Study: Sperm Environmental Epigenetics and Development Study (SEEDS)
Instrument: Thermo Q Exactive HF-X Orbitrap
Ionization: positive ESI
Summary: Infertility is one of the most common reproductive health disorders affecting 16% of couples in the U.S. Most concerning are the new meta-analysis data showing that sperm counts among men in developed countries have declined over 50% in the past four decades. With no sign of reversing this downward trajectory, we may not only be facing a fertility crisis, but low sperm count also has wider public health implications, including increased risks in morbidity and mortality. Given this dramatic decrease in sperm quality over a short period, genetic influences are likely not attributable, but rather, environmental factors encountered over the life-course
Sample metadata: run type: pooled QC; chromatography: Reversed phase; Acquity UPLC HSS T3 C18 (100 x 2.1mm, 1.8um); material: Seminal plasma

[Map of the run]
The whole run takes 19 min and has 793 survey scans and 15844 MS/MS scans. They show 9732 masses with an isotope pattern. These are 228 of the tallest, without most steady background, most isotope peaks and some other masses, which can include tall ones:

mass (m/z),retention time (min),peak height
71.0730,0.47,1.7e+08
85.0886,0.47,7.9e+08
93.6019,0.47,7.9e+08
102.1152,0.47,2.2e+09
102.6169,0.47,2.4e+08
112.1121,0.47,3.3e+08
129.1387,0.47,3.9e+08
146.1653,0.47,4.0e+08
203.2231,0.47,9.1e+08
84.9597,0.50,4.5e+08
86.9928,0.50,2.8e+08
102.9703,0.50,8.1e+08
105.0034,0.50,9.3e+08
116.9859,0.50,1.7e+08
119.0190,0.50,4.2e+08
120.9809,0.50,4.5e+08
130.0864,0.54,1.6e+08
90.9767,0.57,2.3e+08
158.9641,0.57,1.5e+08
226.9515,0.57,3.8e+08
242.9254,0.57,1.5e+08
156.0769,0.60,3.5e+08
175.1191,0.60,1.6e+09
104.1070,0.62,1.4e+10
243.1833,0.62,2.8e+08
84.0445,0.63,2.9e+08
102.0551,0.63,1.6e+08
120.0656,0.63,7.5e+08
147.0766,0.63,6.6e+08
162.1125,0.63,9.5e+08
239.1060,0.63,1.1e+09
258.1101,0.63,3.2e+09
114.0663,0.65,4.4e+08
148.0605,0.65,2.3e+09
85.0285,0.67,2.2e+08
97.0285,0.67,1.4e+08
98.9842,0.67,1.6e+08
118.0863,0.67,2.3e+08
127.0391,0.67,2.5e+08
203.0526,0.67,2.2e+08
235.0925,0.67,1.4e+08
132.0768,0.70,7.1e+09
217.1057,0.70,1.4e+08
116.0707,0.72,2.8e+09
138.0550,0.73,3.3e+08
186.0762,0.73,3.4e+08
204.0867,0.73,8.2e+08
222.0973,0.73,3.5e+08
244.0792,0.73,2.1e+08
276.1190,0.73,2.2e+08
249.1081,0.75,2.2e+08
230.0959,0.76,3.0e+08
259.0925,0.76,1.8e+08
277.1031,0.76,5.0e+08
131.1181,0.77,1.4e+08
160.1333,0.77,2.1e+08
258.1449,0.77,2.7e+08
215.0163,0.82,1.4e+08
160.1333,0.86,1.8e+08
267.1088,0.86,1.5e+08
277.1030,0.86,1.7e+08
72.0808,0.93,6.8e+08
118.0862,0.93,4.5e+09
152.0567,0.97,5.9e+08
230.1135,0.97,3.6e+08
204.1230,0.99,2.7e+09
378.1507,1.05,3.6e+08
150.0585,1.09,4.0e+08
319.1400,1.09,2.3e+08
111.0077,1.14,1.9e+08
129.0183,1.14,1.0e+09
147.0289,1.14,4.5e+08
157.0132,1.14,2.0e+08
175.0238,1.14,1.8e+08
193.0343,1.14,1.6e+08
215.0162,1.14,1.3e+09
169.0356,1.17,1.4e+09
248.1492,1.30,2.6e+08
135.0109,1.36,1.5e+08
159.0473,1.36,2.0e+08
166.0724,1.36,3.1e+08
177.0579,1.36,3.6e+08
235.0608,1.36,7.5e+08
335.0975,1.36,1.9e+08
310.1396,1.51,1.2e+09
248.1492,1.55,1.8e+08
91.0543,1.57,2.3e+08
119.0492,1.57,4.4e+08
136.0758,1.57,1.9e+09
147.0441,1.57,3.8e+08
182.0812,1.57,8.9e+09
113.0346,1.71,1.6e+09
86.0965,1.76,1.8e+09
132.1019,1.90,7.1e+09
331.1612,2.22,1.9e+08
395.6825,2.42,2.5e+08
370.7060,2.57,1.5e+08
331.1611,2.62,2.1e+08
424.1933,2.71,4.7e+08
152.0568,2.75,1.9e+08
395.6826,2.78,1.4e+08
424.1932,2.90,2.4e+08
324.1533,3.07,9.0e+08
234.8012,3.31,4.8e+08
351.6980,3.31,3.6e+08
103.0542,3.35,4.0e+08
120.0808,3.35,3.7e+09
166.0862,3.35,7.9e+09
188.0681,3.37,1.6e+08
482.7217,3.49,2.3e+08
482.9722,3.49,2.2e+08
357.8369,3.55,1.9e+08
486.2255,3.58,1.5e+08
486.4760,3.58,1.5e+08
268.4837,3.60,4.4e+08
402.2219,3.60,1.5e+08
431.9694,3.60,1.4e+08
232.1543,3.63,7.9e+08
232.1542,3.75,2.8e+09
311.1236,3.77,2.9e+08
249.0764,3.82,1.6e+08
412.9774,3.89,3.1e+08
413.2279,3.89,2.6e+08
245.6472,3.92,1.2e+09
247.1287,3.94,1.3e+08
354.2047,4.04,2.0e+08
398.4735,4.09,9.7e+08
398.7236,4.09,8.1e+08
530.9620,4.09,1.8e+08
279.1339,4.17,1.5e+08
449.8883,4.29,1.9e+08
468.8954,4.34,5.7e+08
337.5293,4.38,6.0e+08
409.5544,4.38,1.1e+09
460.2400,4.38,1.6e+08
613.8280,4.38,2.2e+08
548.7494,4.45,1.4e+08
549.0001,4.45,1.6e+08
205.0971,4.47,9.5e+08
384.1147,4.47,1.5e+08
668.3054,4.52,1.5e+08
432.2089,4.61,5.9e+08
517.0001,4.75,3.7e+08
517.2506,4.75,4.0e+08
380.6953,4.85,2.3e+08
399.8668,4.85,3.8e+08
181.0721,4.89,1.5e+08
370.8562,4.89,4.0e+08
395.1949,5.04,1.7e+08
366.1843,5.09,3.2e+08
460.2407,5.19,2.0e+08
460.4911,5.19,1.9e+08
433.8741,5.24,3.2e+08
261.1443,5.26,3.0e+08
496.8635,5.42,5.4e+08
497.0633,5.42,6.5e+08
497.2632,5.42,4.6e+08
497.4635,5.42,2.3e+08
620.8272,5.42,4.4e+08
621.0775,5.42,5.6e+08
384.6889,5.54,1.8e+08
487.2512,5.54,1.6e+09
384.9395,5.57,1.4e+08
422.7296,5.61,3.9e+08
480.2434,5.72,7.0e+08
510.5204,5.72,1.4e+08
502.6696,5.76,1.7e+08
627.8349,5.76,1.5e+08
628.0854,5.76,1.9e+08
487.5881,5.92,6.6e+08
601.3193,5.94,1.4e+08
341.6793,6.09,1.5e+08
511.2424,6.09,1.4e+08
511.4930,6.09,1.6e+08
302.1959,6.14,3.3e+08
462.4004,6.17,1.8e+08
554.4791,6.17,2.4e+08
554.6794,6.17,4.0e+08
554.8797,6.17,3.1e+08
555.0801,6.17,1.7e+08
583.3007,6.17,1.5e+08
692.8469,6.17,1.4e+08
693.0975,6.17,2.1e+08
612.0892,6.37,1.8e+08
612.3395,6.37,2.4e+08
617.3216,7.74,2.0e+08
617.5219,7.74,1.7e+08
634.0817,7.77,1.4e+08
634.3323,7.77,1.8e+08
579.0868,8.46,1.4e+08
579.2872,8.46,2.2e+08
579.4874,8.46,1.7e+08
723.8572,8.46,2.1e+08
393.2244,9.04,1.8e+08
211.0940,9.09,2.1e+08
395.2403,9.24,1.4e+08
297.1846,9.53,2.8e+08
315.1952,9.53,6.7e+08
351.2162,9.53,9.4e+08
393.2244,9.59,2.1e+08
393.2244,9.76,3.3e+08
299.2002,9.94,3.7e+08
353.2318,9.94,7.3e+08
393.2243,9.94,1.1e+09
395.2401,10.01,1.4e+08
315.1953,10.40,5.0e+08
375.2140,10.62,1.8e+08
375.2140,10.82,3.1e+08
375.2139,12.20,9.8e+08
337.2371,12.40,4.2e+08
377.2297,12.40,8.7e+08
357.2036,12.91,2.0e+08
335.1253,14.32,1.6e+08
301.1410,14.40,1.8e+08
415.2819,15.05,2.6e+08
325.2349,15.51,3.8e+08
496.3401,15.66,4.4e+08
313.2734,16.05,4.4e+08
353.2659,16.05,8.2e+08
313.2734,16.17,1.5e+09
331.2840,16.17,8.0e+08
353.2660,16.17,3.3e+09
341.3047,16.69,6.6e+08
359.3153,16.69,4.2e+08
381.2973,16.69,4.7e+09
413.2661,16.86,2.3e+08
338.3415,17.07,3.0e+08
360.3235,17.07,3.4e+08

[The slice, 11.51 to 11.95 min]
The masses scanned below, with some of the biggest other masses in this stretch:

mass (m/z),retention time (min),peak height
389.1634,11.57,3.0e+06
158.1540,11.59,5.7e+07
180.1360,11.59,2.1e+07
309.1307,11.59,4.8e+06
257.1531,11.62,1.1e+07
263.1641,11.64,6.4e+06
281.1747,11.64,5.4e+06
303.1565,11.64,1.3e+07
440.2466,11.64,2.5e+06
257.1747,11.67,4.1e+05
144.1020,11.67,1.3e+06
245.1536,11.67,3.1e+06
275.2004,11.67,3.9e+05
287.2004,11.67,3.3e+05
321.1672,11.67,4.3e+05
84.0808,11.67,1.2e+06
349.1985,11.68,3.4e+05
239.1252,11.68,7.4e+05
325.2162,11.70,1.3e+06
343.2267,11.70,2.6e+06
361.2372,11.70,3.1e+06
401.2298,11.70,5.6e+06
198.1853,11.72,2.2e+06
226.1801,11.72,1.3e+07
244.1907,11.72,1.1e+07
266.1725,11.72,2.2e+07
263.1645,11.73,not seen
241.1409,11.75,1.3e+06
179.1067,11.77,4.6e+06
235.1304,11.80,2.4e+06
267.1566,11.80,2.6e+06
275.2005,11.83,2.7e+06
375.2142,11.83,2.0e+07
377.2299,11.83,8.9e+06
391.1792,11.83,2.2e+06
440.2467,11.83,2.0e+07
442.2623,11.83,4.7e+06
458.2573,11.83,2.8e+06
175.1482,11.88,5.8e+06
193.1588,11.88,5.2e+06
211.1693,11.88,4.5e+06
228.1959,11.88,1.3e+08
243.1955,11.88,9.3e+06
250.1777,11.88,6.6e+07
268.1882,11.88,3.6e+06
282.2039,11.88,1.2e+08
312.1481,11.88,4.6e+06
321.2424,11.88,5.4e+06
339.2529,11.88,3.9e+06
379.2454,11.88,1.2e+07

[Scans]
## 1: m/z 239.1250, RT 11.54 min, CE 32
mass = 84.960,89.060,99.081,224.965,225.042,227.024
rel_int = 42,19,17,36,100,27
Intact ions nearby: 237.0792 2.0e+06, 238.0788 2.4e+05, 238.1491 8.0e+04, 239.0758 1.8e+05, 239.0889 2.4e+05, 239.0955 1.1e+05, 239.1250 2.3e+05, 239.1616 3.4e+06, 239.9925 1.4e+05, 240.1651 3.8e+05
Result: Reads as metal adduct ion. Confidence 0.93. The spectrum may be mixed.

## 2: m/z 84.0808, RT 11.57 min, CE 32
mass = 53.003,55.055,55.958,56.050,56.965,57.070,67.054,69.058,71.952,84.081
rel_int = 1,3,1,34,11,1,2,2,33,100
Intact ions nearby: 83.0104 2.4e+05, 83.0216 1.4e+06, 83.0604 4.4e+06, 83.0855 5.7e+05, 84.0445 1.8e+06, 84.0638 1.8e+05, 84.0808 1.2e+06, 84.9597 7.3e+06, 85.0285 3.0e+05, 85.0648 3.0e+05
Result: The ion is C5H10N+. A better scan would help confirm this. The spectrum may be mixed.

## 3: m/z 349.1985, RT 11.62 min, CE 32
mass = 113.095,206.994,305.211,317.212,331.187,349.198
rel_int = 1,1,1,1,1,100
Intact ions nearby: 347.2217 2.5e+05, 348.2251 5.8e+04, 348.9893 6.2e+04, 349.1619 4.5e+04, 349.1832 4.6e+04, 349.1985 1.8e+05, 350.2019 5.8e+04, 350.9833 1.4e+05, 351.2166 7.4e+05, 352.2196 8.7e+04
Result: Best ion formula, uncertain: C18H30NaO5+. A better scan would help confirm this.

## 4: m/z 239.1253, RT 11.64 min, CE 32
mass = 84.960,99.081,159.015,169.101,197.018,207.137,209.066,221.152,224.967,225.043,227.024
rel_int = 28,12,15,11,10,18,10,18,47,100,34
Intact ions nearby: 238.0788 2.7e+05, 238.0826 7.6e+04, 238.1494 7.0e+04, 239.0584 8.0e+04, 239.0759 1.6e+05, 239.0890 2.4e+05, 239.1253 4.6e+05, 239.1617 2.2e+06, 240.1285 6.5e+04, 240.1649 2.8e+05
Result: Reads as siloxane background ion. Confidence 0.95. The spectrum may be mixed.

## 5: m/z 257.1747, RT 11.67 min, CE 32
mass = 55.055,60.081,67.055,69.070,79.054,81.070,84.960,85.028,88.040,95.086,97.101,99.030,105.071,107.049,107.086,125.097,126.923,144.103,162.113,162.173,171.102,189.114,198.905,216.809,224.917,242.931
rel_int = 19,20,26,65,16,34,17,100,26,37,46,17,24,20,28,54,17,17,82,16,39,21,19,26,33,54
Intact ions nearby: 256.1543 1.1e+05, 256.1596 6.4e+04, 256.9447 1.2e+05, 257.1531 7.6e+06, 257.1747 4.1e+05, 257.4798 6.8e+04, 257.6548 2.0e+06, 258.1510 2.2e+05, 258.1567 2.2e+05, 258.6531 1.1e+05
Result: Small ions: 171.102 C9H15O3+, 125.097 C8H13O+, 107.086 C8H11+, 97.101 C7H13+, 95.086 C7H11+, 85.028 C4H5O2+, 81.070 C6H9+, 79.054 C6H7+, 69.070 C5H9+, 67.055 C5H7+, 60.081 C3H10N+. No confident formula. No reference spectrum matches. The spectrum may be mixed.

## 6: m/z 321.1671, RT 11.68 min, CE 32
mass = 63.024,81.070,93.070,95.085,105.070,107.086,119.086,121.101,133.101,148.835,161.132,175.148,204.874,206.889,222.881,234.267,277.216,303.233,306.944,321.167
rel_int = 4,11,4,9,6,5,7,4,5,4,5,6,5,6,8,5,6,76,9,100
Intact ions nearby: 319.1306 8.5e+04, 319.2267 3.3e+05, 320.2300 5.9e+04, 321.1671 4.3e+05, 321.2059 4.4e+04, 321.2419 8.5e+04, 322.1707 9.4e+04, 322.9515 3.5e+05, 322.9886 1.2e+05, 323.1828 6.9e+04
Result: Best ion formula, uncertain: C16H26NaO5+. A better scan would help confirm this.

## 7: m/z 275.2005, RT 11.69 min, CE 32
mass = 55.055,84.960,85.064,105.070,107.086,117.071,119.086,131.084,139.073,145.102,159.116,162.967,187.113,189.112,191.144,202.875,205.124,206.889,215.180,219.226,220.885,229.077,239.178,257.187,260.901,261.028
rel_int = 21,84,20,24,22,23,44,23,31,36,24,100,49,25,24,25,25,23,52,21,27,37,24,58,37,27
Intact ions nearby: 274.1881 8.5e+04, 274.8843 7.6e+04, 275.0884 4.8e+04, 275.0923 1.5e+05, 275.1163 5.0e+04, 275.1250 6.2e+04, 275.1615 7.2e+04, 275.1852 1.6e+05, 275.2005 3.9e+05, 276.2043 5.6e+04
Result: The ion is C18H27O2+. A better scan would help confirm this. The spectrum may be mixed.

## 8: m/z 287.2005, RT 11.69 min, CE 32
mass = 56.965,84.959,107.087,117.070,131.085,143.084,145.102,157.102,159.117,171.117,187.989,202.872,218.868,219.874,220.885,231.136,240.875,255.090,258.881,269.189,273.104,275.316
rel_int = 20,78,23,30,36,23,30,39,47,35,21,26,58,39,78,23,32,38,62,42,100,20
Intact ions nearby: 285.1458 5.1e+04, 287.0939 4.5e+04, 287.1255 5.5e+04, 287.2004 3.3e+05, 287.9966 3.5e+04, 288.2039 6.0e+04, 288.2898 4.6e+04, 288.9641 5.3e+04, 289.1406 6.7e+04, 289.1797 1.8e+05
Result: Small ions: 171.117 C13H15+, 159.117 C12H15+, 157.102 C12H13+, 145.102 C11H13+, 131.085 C10H11+, 117.070 C9H9+. No confident formula. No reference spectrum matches.

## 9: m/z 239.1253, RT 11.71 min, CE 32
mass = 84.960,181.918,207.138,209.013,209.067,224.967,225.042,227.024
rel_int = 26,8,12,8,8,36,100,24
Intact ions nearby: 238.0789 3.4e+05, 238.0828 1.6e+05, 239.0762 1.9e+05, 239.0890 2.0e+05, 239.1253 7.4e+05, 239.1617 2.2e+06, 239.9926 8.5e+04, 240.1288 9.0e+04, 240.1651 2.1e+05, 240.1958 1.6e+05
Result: Reads as siloxane background ion. Confidence 0.95. The spectrum may be mixed.

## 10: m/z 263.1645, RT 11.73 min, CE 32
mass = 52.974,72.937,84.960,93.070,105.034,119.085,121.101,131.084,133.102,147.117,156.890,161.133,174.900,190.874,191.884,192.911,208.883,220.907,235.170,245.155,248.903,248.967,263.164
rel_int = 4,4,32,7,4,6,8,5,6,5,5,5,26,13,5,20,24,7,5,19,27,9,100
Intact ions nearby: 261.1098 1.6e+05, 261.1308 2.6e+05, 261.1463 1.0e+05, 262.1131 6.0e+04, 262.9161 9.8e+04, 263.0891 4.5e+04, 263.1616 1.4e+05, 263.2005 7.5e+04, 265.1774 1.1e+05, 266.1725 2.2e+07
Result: The ion is C16H23O3+. A better scan would help confirm this. Much of the strong signal is not assigned to this ion. The spectrum may be mixed.

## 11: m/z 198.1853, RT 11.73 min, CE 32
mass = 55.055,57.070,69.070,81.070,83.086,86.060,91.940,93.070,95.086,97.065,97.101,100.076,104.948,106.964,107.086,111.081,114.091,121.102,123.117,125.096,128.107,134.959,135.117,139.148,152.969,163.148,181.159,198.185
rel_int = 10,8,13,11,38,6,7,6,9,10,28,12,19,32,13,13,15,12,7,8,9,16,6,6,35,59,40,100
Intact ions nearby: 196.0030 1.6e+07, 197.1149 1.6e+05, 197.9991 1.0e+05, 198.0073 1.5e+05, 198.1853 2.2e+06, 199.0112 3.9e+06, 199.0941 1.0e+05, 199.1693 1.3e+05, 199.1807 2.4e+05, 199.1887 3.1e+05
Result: Best ion formula, uncertain: C12H24NO+. Confidence 0.56.
Assigned peaks: 55.055: C4H7+ (C8H17NO lost) | 57.070: C4H9+ (C8H15NO lost) | 69.070: C5H9+ (C7H15NO lost) | 81.070: C6H9+ (C6H15NO lost) | 83.086: C6H11+ (C6H13NO lost) | 86.060: C4H8NO+ (C8H16 lost) | 93.070: C7H9+ | 95.086: C7H11+ (C5H13NO lost) | 97.065: C6H9O+ (C6H15N lost) | 97.101: C7H13+ (C5H11NO lost) | 100.076: C5H10NO+ (C7H14 lost) | 107.086: C8H11+ | 111.081: C7H11O+ (C5H13N lost) | 114.091: C6H12NO+ (C6H12 lost) | 121.102: C9H13+ | 123.117: C9H15+ (C3H9NO lost) | 125.096: C8H13O+ (C4H11N lost) | 128.107: C7H14NO+ (C5H10 lost) | 135.117: C10H15+ | 139.148: C10H19+ (C2H5NO lost) | 163.148: C12H19+ (H2O + NH3 lost) | 181.159: C12H21O+ (NH3 lost) | 198.185: precursor

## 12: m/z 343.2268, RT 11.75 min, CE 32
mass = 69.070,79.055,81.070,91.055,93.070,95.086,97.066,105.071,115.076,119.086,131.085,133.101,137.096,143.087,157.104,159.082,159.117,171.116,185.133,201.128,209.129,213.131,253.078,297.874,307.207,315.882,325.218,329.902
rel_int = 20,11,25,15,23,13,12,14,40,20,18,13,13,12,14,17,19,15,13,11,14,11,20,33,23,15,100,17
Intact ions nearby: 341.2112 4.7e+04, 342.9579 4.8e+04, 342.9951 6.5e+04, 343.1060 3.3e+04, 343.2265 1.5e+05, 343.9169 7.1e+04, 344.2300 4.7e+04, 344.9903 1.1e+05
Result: Small ions: 159.117 C12H15+, 137.096 C9H13O+, 133.101 C10H13+, 131.085 C10H11+, 115.076 C6H11O2+, 95.086 C7H11+, 93.070 C7H9+, 91.055 C7H7+, 81.070 C6H9+, 69.070 C5H9+. No confident formula. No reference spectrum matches. The spectrum may be mixed.

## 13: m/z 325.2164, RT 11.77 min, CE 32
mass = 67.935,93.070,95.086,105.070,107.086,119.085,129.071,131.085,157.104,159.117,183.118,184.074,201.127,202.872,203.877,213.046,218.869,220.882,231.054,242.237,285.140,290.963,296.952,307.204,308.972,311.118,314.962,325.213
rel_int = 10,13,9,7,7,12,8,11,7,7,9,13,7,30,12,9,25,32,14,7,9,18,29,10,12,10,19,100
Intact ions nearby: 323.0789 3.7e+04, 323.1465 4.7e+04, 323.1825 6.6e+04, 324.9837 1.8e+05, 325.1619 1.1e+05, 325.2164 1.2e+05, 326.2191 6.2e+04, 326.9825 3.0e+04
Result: Small ions: 159.117 C12H15+, 131.085 C10H11+, 119.085 C9H11+, 107.086 C8H11+, 105.070 C8H9+, 95.086 C7H11+, 93.070 C7H9+. No confident formula. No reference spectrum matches. The spectrum may be mixed.

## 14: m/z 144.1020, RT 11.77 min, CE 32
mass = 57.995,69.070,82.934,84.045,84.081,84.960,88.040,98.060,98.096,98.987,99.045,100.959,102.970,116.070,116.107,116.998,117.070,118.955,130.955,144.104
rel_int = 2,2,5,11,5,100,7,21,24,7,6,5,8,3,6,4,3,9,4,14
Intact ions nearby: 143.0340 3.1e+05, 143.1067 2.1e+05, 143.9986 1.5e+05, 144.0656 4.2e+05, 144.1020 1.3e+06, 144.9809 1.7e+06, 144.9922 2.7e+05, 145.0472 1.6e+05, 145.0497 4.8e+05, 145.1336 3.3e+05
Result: The ion is C7H14NO2+.

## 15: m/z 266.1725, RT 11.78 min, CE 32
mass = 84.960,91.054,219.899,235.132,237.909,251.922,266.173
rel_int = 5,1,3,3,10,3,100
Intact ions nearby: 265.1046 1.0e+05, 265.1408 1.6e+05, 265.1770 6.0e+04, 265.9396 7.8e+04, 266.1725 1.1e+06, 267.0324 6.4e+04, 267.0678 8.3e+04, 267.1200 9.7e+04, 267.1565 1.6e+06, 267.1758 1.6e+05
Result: Reads as inorganic or metal-containing ion. A better scan would help confirm this. Confidence 0.78.

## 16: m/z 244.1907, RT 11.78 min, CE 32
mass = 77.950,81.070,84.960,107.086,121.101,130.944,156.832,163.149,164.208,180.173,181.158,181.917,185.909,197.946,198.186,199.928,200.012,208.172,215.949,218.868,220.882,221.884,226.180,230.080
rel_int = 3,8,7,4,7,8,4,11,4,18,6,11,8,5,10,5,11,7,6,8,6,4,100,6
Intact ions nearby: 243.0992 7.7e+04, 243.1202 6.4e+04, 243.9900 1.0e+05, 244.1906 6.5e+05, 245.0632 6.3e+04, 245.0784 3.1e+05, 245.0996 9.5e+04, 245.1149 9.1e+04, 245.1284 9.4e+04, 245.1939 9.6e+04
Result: [M+H]+ of C13H25NO3; a weak lead is N-Undecanoylglycine, CCCCCCCCCCC(=O)NCC(=O)O or something close to it. Confidence 0.68.
Assigned peaks: 81.070: C6H9+ (C7H17NO3 lost) | 121.101: C9H13+ | 181.158: C12H21O+ (CH5NO2 lost) | 198.186: C12H24NO+ (CH2O2 lost) | 226.180: C13H24NO2+ (H2O lost)

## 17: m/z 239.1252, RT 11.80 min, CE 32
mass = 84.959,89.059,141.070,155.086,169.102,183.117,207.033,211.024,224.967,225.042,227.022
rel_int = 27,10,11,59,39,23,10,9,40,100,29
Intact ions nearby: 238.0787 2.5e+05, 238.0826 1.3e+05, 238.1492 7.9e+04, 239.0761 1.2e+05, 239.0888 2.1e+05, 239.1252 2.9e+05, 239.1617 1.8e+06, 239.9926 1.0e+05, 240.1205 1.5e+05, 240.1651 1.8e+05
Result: Reads as siloxane background ion. A better scan would help confirm this. Confidence 0.93. The spectrum may be mixed.

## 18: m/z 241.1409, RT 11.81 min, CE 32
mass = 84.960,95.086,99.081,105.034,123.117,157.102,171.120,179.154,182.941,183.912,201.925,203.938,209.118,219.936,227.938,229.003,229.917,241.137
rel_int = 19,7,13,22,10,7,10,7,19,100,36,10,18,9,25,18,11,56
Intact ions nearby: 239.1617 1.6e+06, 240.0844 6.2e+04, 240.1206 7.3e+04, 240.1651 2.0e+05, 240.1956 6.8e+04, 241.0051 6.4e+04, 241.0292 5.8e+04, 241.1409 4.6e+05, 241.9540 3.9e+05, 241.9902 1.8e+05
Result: Small ions: 99.081 C6H11O+. No confident formula. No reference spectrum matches.

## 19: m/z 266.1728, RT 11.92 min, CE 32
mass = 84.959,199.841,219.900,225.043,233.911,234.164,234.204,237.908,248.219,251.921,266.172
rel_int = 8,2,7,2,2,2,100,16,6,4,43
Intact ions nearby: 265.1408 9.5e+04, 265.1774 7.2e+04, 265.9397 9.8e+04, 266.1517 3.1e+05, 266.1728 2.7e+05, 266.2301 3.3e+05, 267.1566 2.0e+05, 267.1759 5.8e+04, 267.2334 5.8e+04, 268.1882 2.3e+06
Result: Elutes with scan 16, and the two masses fit one molecule, C13H25NO3, as [M+H]+ there and [M+Na]+ here. Without that clue: Reads as inorganic or metal-containing ion. A better scan would help confirm this. Confidence 0.78. The spectrum may be mixed.

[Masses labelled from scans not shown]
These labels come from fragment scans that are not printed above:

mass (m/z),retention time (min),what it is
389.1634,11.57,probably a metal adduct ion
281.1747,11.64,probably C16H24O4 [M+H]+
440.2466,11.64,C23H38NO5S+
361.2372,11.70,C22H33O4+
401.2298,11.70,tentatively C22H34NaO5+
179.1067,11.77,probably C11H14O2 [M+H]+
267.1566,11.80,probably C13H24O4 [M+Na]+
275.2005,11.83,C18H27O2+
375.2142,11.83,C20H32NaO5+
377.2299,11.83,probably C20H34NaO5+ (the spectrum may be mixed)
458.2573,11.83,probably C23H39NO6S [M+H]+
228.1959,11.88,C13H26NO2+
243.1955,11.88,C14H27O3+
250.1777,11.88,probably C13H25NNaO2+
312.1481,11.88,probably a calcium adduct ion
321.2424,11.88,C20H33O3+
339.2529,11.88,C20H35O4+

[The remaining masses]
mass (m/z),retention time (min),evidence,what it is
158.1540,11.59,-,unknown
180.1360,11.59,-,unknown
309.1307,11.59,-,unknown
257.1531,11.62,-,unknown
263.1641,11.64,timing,probably [M+H-H2O]+ of the molecule that gives 281.1747 (C16H24O4)
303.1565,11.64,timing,probably [M+Na]+ of the molecule that gives 281.1747 (C16H24O4)
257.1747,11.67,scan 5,unknown
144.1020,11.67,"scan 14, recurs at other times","probably C7H14NO2+ (perhaps background, or a peak's tail)"
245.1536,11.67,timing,probably [M+H-2H2O]+ of the molecule that gives 281.1747 (C16H24O4)
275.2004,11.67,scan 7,probably C18H27O2+ (the spectrum may be mixed)
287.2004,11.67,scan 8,unknown
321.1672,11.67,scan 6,tentatively C16H26NaO5+
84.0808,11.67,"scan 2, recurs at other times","probably C5H10N+ (the spectrum may be mixed) (perhaps background, or a peak's tail)"
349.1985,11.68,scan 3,tentatively C18H30NaO5+
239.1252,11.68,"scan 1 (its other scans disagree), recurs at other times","probably a metal adduct ion (perhaps background, or a peak's tail)"
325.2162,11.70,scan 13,unknown
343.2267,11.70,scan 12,unknown
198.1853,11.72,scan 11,tentatively C12H24NO+
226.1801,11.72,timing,probably [M+H-H2O]+ of the molecule that gives 244.1907 (tentatively N-Undecanoylglycine or an isomer)
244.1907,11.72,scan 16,"tentatively N-Undecanoylglycine or an isomer, C13H25NO3 [M+H]+"
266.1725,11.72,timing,probably [M+Na]+ of the molecule that gives 244.1907 (tentatively N-Undecanoylglycine or an isomer)
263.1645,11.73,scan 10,"probably C16H23O3+ (the spectrum may be mixed) (not in the survey scan, so doubtful)"
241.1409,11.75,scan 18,unknown
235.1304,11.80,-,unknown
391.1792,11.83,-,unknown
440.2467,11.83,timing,probably [M+H-H2O]+ of the molecule that gives 458.2573 (C23H39NO6S)
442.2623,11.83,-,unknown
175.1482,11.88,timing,probably [M+H-2H2O]+ of the molecule that gives 228.1959 (C13H22O2)
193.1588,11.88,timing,probably [M+H-H2O]+ of the molecule that gives 228.1959 (C13H22O2)
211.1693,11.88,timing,probably [M+H]+ of the molecule that gives 228.1959 (C13H22O2)
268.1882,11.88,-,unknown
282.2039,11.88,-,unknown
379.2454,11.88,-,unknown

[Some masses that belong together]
- At 11.64 min, 4 masses probably come from one molecule, C16H24O4: 281.1747 [M+H]+, 303.1565 [M+Na]+, 263.1641 [M+H-H2O]+ and 245.1536 [M+H-2H2O]+.
- At 11.72 min, 3 masses probably come from one molecule, tentatively N-Undecanoylglycine or an isomer (C13H25NO3): 244.1907 [M+H]+, 266.1725 [M+Na]+ and 226.1801 [M+H-H2O]+.
- At 11.83 min, 2 masses probably come from one molecule, C23H39NO6S: 458.2573 [M+H]+ and 440.2467 [M+H-H2O]+.
- At 11.88 min, 4 masses probably come from one molecule, C13H22O2: 228.1959 [M+NH4]+, 211.1693 [M+H]+, 193.1588 [M+H-H2O]+ and 175.1482 [M+H-2H2O]+.